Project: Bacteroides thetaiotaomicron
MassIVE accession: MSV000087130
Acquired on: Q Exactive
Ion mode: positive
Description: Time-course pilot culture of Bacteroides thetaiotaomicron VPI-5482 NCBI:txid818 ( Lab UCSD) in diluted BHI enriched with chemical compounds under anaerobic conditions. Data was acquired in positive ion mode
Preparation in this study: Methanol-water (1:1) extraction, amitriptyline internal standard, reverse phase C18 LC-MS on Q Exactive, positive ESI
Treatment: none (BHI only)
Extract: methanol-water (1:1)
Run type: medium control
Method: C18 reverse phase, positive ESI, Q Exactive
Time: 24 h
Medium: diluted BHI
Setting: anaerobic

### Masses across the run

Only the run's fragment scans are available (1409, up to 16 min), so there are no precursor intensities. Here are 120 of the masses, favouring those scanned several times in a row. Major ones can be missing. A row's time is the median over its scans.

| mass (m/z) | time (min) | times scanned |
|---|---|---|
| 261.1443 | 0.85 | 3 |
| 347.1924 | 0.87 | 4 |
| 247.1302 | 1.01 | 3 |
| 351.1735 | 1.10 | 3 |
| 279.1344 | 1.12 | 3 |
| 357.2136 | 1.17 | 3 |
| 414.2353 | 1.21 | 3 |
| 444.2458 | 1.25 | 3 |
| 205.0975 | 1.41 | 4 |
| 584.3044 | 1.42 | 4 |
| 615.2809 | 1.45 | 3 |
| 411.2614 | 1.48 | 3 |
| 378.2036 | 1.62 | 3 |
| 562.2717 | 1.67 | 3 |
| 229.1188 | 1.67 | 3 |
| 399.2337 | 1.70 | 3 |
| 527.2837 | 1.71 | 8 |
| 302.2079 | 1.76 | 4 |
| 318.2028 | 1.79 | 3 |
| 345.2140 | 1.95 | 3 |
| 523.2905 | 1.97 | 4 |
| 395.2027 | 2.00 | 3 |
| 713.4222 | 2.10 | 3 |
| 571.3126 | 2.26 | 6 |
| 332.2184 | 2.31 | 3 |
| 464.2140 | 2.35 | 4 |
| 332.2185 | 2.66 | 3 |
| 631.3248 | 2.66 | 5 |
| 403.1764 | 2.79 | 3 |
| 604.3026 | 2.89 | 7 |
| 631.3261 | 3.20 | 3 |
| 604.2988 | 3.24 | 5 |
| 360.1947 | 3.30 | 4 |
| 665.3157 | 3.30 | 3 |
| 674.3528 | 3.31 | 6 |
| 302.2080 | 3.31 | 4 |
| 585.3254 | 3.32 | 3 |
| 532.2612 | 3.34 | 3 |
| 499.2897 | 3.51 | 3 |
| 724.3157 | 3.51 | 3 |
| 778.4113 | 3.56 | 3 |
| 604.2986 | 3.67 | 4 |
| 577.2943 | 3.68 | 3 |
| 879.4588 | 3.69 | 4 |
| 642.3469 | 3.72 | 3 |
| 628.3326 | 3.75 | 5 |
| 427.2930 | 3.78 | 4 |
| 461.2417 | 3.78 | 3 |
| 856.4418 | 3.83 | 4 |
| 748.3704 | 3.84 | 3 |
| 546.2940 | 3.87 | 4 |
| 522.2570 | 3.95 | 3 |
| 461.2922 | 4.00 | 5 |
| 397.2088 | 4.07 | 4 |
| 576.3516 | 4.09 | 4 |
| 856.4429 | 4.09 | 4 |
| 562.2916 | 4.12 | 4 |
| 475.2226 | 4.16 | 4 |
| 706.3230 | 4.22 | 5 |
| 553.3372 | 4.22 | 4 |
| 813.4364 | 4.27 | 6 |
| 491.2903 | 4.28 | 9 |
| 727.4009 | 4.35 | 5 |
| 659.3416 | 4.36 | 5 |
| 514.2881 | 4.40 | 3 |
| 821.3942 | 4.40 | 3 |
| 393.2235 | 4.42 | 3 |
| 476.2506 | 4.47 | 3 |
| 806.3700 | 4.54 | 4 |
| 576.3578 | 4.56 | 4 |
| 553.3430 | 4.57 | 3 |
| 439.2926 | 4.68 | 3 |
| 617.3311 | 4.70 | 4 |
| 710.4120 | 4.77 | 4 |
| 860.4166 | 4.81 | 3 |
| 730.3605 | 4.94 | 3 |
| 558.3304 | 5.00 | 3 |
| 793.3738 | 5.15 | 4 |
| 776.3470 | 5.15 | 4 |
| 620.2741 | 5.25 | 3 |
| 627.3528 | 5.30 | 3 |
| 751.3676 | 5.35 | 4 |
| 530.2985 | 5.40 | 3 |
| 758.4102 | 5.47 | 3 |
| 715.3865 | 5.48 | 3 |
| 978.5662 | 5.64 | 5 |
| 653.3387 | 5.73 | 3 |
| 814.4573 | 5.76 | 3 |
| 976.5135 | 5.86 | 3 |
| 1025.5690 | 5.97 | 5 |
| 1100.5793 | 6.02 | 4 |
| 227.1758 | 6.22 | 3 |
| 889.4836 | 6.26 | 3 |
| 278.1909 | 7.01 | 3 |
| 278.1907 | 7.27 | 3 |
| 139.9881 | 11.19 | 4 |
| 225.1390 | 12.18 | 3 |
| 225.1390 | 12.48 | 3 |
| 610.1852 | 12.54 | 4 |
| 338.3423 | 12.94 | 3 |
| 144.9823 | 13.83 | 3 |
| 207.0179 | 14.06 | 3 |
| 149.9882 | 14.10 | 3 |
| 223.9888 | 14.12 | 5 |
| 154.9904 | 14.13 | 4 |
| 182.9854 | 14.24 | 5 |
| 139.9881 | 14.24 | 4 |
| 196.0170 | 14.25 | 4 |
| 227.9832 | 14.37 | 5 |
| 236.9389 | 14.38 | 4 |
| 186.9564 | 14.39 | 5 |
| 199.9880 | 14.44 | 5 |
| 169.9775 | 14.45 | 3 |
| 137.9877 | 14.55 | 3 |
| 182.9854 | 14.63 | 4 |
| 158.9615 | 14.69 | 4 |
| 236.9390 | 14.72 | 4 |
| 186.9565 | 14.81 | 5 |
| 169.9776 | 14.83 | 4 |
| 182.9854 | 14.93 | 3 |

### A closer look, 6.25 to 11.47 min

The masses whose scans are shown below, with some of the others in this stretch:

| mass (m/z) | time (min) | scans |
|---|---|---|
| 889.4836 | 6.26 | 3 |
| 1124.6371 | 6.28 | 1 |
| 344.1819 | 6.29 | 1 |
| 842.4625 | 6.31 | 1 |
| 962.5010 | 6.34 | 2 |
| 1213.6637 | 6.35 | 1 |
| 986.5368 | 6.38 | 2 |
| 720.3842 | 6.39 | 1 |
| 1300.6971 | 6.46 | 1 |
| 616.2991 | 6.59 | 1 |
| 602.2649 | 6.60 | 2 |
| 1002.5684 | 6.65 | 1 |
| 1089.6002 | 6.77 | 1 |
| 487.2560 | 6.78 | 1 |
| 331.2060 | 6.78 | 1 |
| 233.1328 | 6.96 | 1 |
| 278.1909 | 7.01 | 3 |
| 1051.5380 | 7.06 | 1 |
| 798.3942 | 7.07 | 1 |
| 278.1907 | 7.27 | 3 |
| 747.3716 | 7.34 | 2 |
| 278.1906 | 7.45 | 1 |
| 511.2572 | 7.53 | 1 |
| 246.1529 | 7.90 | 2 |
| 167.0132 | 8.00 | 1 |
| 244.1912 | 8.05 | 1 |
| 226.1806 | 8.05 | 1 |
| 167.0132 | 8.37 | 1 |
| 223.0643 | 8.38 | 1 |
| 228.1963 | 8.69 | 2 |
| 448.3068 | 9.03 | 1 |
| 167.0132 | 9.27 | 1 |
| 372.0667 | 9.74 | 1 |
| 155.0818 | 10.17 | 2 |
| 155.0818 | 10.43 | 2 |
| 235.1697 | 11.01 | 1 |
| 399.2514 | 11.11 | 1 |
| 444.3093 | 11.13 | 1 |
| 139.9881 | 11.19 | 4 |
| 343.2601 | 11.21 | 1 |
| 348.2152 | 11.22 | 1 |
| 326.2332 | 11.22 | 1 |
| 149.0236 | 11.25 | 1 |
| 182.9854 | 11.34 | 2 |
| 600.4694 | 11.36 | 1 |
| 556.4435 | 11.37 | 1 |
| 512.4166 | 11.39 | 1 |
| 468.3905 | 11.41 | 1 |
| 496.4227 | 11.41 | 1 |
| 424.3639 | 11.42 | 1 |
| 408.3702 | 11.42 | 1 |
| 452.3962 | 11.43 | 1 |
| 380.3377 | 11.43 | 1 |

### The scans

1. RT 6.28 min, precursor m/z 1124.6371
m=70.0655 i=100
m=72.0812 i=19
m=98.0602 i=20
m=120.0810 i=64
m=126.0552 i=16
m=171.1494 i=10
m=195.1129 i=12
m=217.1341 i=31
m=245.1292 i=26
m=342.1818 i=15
By mass alone: 171.1494 C9H19N2O+, 126.0552 C6H8NO2+, 120.0810 C8H10N+, 98.0602 C5H8NO+, 72.0812 C4H10N+, 70.0655 C4H8N+. No formula scored well. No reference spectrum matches.

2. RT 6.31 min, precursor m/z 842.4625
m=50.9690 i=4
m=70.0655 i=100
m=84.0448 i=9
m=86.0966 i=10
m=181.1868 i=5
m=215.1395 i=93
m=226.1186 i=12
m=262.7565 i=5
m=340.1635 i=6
By mass alone: 86.0966 C5H12N+, 84.0448 C4H6NO+, 70.0655 C4H8N+. No formula scored well. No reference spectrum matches.

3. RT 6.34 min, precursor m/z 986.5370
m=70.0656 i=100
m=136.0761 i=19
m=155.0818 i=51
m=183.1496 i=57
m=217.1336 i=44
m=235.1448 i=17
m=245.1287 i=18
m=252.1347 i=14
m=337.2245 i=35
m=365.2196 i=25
[M+H]+ of C51H71N9O11; a weak lead is CCC(C)C(NC(=O)C1CCCN1C(=O)CNC(=O)C1CCCN1C(=O)C(Cc1ccccc1)NC(=O)C1CCCN1C(=O)C(Cc1ccc(O)cc1)NC(=O)C(N)C(C)C)C(=O)N1CCCC1C(=O)O or something close to it. Estimated probability 0.52.
Peaks:
- 337.2245 C17H29N4O3+
- 252.1347 C12H18N3O3+
- 245.1287 C14H17N2O2+
- 235.1448 C13H19N2O2+
- 217.1336 C13H17N2O+
- 183.1496 C10H19N2O+
- 155.0818 C7H11N2O2+
- 136.0761 C8H10NO+
- 70.0656 C4H8N+
Possible structures for C51H71N9O11 [M+H]+ (probability):
- 35% CCC(C)C(NC(=O)C1CCCN1C(=O)CNC(=O)C1CCCN1C(=O)C(Cc1ccccc1)NC(=O)C1CCCN1C(=O)C(Cc1ccc(O)cc1)NC(=O)C(N)C(C)C)C(=O)N1CCCC1C(=O)O
- 65% none of these

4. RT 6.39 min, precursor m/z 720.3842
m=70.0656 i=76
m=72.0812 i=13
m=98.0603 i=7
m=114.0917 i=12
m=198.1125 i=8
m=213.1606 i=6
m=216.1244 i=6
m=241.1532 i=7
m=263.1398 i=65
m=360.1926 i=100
Likely formula C35H53N5O11 ([M+H]+, ion C35H54N5O11+). Estimated probability 0.78.
Peaks:
- 360.1926 C19H26N3O4+
- 263.1398 C14H19N2O3+
- 213.1606 C11H21N2O2+
- 198.1125 C10H16NO3+
- 114.0917 C6H12NO+
- 98.0603 C5H8NO+
- 72.0812 C4H10N+
- 70.0656 C4H8N+

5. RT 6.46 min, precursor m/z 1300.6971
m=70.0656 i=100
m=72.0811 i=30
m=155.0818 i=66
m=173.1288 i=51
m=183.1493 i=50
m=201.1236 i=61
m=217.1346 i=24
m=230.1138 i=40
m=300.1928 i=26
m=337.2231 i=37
Tentative composition C64H94N13O16+. Estimated probability 0.59.
Peaks:
- 230.1138 C9H16N3O4+
- 217.1346 C13H17N2O+
- 201.1236 C9H17N2O3+
- 183.1493 C10H19N2O+
- 173.1288 C8H17N2O2+
- 155.0818 C7H11N2O2+
- 72.0811 C4H10N+
- 70.0656 C4H8N+

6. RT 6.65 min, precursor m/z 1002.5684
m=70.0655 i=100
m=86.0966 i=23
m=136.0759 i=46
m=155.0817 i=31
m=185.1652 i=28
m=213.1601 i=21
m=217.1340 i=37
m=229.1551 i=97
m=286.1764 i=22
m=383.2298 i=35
Tentative composition C52H76N9O11+. Estimated probability 0.78.
Peaks:
- 286.1764 C13H24N3O4+
- 229.1551 C11H21N2O3+
- 217.1340 C13H17N2O+
- 213.1601 C11H21N2O2+
- 185.1652 C10H21N2O+
- 155.0817 C7H11N2O2+
- 136.0759 C8H10NO+
- 86.0966 C5H12N+
- 70.0655 C4H8N+

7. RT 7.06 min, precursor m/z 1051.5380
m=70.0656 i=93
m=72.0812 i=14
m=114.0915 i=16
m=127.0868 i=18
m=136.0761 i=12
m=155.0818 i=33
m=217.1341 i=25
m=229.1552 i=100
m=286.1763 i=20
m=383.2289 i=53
Likely formula C52H74N8O15 ([M+H]+, ion C52H75N8O15+). This scan alone may not settle the call. Estimated probability 0.75.
Peaks:
- 286.1763 C13H24N3O4+
- 229.1552 C11H21N2O3+
- 217.1341 C13H17N2O+
- 155.0818 C7H11N2O2+
- 136.0761 C8H10NO+
- 127.0868 C6H11N2O+
- 114.0915 C6H12NO+
- 72.0812 C4H10N+
- 70.0656 C4H8N+

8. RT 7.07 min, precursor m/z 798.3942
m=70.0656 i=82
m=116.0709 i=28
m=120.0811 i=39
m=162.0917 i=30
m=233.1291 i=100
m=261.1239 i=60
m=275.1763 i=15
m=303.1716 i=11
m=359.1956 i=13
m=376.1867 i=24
Tentative composition C40H56N5O12+. Estimated probability 0.58.
Peaks:
- 376.1867 C19H26N3O5+
- 303.1716 C17H23N2O3+
- 275.1763 C16H23N2O2+
- 261.1239 C14H17N2O3+
- 233.1291 C13H17N2O2+
- 162.0917 C10H12NO+
- 120.0811 C8H10N+
- 116.0709 C5H10NO2+
- 70.0656 C4H8N+

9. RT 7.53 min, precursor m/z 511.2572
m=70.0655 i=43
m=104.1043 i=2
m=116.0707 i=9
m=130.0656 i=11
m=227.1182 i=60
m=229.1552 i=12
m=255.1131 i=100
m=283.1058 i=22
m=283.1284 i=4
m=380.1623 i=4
Tentative composition C27H35N4O6+. This scan alone may not settle the call. Estimated probability 0.71.
Peaks:
- 283.1058 C13H17NO6+•
- 255.1131 C15H15N2O2+
- 229.1552 C11H21N2O3+
- 227.1182 C14H15N2O+
- 130.0656 C9H8N+
- 116.0707 C5H10NO2+
- 70.0655 C4H8N+

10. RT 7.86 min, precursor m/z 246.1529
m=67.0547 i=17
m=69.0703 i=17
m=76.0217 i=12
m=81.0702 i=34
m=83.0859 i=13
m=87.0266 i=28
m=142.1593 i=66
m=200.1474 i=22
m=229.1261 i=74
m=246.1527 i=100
[M+H]+ of C12H23NO2S, probably 2-octyl-1,3-thiazolidine-4-carboxylic acid, CCCCCCCCC1NC(C(=O)O)CS1. Estimated probability 0.70. Likely class: Carboxylic acids and derivatives.
Peaks:
- 246.1527 precursor
- 229.1261 C12H21O2S+
- 200.1474 C11H22NS+
- 142.1593 C9H20N+
- 87.0266 C4H7S+
- 83.0859 C6H11+
- 81.0702 C6H9+
- 76.0217 C2H6NS+
- 69.0703 C5H9+
- 67.0547 C5H7+
Possible structures for C12H23NO2S [M+H]+ (probability):
- 70% 2-octyl-1,3-thiazolidine-4-carboxylic acid, CCCCCCCCC1NC(C(=O)O)CS1
- 30% none of these

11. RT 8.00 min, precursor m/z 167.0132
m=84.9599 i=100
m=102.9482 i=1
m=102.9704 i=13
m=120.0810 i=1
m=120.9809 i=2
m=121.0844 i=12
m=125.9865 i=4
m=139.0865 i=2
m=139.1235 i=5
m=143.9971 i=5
Likely inorganic or metal-containing ion. Estimated probability 0.80.

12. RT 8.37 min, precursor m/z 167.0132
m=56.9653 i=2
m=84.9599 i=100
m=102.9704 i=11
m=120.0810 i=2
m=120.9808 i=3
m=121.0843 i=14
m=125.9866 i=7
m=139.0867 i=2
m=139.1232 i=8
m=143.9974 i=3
Likely inorganic or metal-containing ion. Estimated probability 0.80.

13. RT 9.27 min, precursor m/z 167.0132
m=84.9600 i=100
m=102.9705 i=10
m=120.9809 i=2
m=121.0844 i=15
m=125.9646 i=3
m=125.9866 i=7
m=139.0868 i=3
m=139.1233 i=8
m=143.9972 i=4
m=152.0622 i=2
Likely inorganic or metal-containing ion. Estimated probability 0.80.

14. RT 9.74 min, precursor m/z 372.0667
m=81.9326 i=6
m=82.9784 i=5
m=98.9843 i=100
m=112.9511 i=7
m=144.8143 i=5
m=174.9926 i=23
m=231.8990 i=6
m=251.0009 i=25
Candidate ion formulas, none certain: C9H20NNaO11P+, score 0.22. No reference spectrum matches.

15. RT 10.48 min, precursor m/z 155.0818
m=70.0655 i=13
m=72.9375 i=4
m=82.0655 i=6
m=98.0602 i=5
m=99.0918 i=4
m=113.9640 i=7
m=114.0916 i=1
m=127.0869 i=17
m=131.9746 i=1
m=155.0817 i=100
[M+H]+ of C7H10N2O2; probably Cyclo-prolylglycine, O=C1NCC(=O)N2CCCC12 or a near isomer. Estimated probability 0.81. Likely class: Carboxylic acids and derivatives.
Peaks:
- 155.0817 precursor
- 127.0869 C6H11N2O+
- 99.0918 C5H11N2+
- 98.0602 C5H8NO+
- 82.0655 C5H8N+
- 70.0655 C4H8N+
Possible structures for C7H10N2O2 [M+H]+ (probability):
- 44% Cyclo-prolylglycine, O=C1NCC(=O)N2CCCC12
- 56% none of these

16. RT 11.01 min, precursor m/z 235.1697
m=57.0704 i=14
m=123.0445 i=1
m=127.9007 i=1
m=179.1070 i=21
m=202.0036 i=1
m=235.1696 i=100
[M+H]+ of C15H22O2, probably 3,5-Ditert-butyl-4-hydroxybenzaldehyde, CC(C)(C)c1cc(C=O)cc(C(C)(C)C)c1O. Estimated probability 0.88.
Peaks:
- 235.1696 precursor
- 179.1070 C11H15O2+ from *c1cc(C=O)cc(C(C)(C)C)c1O
- 123.0445 C7H7O2+
- 57.0704 C4H9+ from *C(C)(C)C
Possible structures for C15H22O2 [M+H]+ (probability):
- 88% 3,5-Ditert-butyl-4-hydroxybenzaldehyde, CC(C)(C)c1cc(C=O)cc(C(C)(C)C)c1O
- 6% 3,5-Di-tert-butylsalicylaldehyde, CC(C)(C)c1cc(C=O)c(O)c(C(C)(C)C)c1
- 6% none of these

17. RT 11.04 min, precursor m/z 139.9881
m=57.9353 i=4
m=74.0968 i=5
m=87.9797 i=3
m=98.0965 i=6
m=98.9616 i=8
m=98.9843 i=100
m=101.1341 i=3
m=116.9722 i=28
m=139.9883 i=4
Likely inorganic or metal-containing ion. Estimated probability 0.80.

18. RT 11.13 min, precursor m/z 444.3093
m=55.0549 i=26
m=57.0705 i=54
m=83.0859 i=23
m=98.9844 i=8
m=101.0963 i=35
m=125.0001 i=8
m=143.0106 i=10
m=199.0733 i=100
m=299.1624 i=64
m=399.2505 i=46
Likely formula C20H43O7P ([M+NH4]+, ion C20H47NO7P+). Estimated probability 0.88. Likely class: Organic phosphoric acids and derivatives.
Peaks:
- 399.2505 C18H40O7P+
- 299.1624 C12H28O6P+
- 199.0733 C6H16O5P+
- 143.0106 C2H8O5P+
- 125.0001 C2H6O4P+
- 101.0963 C6H13O+
- 98.9844 H4O4P+
- 83.0859 C6H11+
- 57.0705 C4H9+
- 55.0549 C4H7+

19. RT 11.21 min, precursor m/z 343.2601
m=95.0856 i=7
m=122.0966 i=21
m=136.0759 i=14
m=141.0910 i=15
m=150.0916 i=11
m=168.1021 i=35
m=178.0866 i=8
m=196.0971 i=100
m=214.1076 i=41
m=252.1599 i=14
Likely formula C18H31NO4 ([M+NH4]+, ion C18H35N2O4+). Estimated probability 0.99.
Peaks:
- 214.1076 C10H16NO4+
- 178.0866 C10H12NO2+
- 168.1021 C9H14NO2+
- 150.0916 C9H12NO+
- 141.0910 C8H13O2+
- 136.0759 C8H10NO+
- 122.0966 C8H12N+
- 95.0856 C7H11+

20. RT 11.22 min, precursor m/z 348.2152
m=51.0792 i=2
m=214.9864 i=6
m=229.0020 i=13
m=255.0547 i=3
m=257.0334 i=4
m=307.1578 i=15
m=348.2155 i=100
Appears at about the same time as scan 19, and the two masses fit one molecule, C18H31NO4, as [M+NH4]+ there and [M+Na]+ here. That would make the ion C18H31NNaO4+.

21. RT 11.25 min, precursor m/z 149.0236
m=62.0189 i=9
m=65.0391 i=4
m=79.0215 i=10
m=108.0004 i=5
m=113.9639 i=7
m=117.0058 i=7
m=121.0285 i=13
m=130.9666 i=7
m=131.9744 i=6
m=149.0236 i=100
Composition C8H5O3+; not identified further. Possibly formed in the source.

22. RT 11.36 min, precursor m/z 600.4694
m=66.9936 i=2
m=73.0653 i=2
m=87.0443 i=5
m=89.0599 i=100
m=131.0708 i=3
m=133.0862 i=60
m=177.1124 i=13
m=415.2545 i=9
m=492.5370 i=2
[M+NH4]+ of C30H62O10; probably Polidocanol, CCCCCCCCCCCCOCCOCCOCCOCCOCCOCCOCCOCCOCCO or a near isomer. Estimated probability 0.86. Likely class: Organooxygen compounds.
Peaks:
- 415.2545 C18H39O10+
- 177.1124 C8H17O4+
- 133.0862 C6H13O3+
- 89.0599 C4H9O2+
- 87.0443 C4H7O2+

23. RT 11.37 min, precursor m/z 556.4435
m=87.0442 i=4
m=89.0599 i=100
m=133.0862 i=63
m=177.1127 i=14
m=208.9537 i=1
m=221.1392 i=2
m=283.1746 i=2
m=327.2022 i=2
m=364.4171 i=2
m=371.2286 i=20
[M+NH4]+ of C28H58O9; probably Octaethylene glycol monododecyl ether, CCCCCCCCCCCCOCCOCCOCCOCCOCCOCCOCCOCCO or a near isomer. Estimated probability 0.75. Likely class: Organooxygen compounds.
Peaks:
- 371.2286 C16H35O9+
- 177.1127 C8H17O4+
- 133.0862 C6H13O3+
- 89.0599 C4H9O2+
- 87.0442 C4H7O2+

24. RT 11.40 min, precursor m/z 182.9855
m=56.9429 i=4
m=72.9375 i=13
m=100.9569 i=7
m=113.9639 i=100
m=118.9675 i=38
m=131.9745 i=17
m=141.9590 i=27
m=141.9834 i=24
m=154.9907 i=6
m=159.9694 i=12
Likely iron adduct ion: FeC5H7N2O2+. Estimated probability 0.93.

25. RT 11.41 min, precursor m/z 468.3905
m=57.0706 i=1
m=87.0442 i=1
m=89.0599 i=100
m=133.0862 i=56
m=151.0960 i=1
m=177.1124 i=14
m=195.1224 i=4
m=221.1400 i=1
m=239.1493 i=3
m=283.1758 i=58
Likely formula C24H50O7 ([M+NH4]+, ion C24H54NO7+). Estimated probability 0.84. Likely class: Organooxygen compounds.
Peaks:
- 283.1758 C12H27O7+
Possible structures for C24H50O7 [M+NH4]+ (probability):
- 38% Hexaethylene glycol monododecyl ether, CCCCCCCCCCCCOCCOCCOCCOCCOCCOCCO
- 5% CCCCCCCCCCC(C)OCCOCCOCCOCCOCCOCCO (in silico)
- 57% none of these

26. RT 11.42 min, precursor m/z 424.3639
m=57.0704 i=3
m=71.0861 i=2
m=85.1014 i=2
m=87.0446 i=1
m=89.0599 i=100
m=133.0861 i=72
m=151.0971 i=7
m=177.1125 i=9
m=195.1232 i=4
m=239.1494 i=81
[M+NH4]+ of C22H46O6; probably Laureth-5, CCCCCCCCCCCCOCCOCCOCCOCCOCCO or a near isomer. Estimated probability 0.78. Likely class: Organooxygen compounds.
Peaks:
- 239.1494 C10H23O6+
- 195.1232 C8H19O5+
- 151.0971 C6H15O4+
Possible structures for C22H46O6 [M+NH4]+ (probability):
- 49% Laureth-5, CCCCCCCCCCCCOCCOCCOCCOCCOCCO
- 17% CCCCCCCCCCC(C)OCCOCCOCCOCCOCCO
- 9% CCCCCCCCCC(CC)OCCOCCOCCOCCOCCO
- 4% CCCCCCCC(CCCC)OCCOCCOCCOCCOCCO
- 21% none of these

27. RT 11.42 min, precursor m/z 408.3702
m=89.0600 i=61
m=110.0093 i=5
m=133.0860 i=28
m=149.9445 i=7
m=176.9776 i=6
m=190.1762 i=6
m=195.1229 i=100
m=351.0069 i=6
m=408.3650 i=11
Likely formula C22H46O5 ([M+NH4]+, ion C22H50NO5+). Estimated probability 0.83. Likely class: Organooxygen compounds.
Peaks:
- 408.3650 precursor
- 195.1229 C8H19O5+
Possible structures for C22H46O5 [M+NH4]+ (probability):
- 30% 2-[2-[2-(2-tetradecoxyethoxy)ethoxy]ethoxy]ethanol, CCCCCCCCCCCCCCOCCOCCOCCOCCO
- 3% CCCCCCCCCCCCC(C)OCCOCCOCCOCCO (in silico)
- 67% none of these

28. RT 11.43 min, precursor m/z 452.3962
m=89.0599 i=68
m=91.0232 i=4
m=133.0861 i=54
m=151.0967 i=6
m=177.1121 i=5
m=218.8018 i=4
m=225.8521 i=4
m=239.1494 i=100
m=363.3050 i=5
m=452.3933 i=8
[M+NH4]+ of C24H50O6; probably CCCCCCCCCCCCCCOCCOCCOCCOCCOCCO or a near isomer. Estimated probability 0.73. Likely class: Organooxygen compounds.
Peaks:
- 452.3933 precursor
- 239.1494 C10H23O6+
- 151.0967 C6H15O4+

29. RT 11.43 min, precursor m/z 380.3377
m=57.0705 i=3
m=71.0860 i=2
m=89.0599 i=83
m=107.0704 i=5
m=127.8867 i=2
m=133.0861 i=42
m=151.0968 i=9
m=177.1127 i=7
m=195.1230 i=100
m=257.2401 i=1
[M+NH4]+ of C20H42O5; a weak lead is 3,6,9,12-Tetraoxatetracosan-1-ol, CCCCCCCCCCCCOCCOCCOCCOCCO or something close to it. Estimated probability 0.69. Likely class: Organooxygen compounds.
Peaks:
- 195.1230 C8H19O5+
- 151.0968 C6H15O4+
- 107.0704 C4H11O3+

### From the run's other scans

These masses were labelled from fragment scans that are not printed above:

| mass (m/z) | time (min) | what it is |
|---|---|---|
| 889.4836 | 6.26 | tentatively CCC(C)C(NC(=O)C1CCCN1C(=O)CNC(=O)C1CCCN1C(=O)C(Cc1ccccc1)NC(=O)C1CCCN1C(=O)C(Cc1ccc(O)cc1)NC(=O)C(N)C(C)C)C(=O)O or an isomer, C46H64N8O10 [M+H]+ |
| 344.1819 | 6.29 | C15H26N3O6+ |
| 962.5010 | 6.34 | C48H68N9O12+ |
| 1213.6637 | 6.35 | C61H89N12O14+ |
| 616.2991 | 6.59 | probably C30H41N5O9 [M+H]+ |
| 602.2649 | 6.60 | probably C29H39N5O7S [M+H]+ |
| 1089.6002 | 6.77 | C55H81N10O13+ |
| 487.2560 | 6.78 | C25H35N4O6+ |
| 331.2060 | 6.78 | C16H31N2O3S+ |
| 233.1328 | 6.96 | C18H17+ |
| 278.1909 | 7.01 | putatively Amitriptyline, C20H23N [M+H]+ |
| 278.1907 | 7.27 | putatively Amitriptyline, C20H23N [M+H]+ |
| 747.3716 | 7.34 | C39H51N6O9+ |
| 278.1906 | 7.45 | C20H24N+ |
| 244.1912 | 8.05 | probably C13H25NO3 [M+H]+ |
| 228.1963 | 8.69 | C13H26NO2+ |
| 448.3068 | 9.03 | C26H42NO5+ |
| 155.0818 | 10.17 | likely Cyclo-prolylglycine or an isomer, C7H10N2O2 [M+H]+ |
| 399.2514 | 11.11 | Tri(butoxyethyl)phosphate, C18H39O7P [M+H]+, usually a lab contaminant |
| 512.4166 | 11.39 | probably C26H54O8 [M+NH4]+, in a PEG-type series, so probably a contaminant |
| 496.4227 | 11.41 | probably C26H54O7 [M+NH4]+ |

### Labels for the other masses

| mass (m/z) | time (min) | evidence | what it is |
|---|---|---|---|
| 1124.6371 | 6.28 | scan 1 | no label |
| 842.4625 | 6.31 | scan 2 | no label |
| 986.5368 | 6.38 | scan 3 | tentatively CCC(C)C(NC(=O)C1CCCN1C(=O)CNC(=O)C1CCCN1C(=O)C(Cc1ccccc1)NC(=O)C1CCCN1C(=O)C(Cc1ccc(O)cc1)NC(=O)C(N)C(C)C)C(=O)N1CCCC1C(=O)O or an isomer, C51H71N9O11 [M+H]+ |
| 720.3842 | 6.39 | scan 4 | probably C35H53N5O11 [M+H]+ |
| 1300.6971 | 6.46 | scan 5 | tentatively C64H94N13O16+ |
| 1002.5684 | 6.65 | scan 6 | tentatively C52H76N9O11+ |
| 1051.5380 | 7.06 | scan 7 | probably C52H74N8O15 [M+H]+ |
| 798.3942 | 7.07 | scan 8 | tentatively C40H56N5O12+ |
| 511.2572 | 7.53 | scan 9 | tentatively C27H35N4O6+ |
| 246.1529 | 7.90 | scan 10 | likely 2-octyl-1,3-thiazolidine-4-carboxylic acid, C12H23NO2S [M+H]+ |
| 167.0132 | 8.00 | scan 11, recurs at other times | probably an inorganic or metal-containing ion (perhaps background, or a peak's tail) |
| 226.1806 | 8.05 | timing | probably [M+H-H2O]+ of the molecule that gives 244.1912 (C13H25NO3) |
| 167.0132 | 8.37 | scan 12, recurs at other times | probably an inorganic or metal-containing ion (perhaps background, or a peak's tail) |
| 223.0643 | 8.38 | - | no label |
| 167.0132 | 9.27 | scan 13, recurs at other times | probably an inorganic or metal-containing ion (perhaps background, or a peak's tail) |
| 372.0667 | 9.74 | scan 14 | no label |
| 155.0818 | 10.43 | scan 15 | likely Cyclo-prolylglycine or an isomer, C7H10N2O2 [M+H]+ |
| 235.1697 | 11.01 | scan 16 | likely 3,5-Ditert-butyl-4-hydroxybenzaldehyde, C15H22O2 [M+H]+, usually a lab contaminant |
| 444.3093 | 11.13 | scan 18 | probably C20H43O7P [M+NH4]+ |
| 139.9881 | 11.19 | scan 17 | probably an inorganic or metal-containing ion |
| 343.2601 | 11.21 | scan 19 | probably C18H31NO4 [M+NH4]+ |
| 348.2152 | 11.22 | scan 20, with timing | probably [M+Na]+ of the molecule that gives 343.2601 (C18H31NO4) |
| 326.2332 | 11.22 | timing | probably [M+H]+ of the molecule that gives 343.2601 (C18H31NO4) |
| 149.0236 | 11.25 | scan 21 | probably C8H5O3+ |
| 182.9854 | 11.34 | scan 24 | probably an iron adduct ion |
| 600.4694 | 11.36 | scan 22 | likely Polidocanol or an isomer, C30H62O10 [M+NH4]+, usually a lab contaminant |
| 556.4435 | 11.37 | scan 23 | likely Octaethylene glycol monododecyl ether or an isomer, C28H58O9 [M+NH4]+, usually a lab contaminant |
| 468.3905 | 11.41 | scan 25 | probably C24H50O7 [M+NH4]+, in a PEG-type series, so probably a contaminant |
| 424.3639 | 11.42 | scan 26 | likely Laureth-5 or an isomer, C22H46O6 [M+NH4]+, usually a lab contaminant |
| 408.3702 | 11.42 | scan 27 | probably C22H46O5 [M+NH4]+ |
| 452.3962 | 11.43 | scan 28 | likely CCCCCCCCCCCCCCOCCOCCOCCOCCOCCO or an isomer, C24H50O6 [M+NH4]+, usually a lab contaminant |
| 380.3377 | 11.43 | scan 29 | tentatively 3,6,9,12-Tetraoxatetracosan-1-ol or an isomer, C20H42O5 [M+NH4]+, usually a lab contaminant |

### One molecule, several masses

- At 8.05 min, 2 masses probably come from one molecule, C13H25NO3: 244.1912 [M+H]+ and 226.1806 [M+H-H2O]+.
- At 11.21 min, 3 masses probably come from one molecule, C18H31NO4: 343.2601 [M+NH4]+, 326.2332 [M+H]+ and 348.2152 [M+Na]+.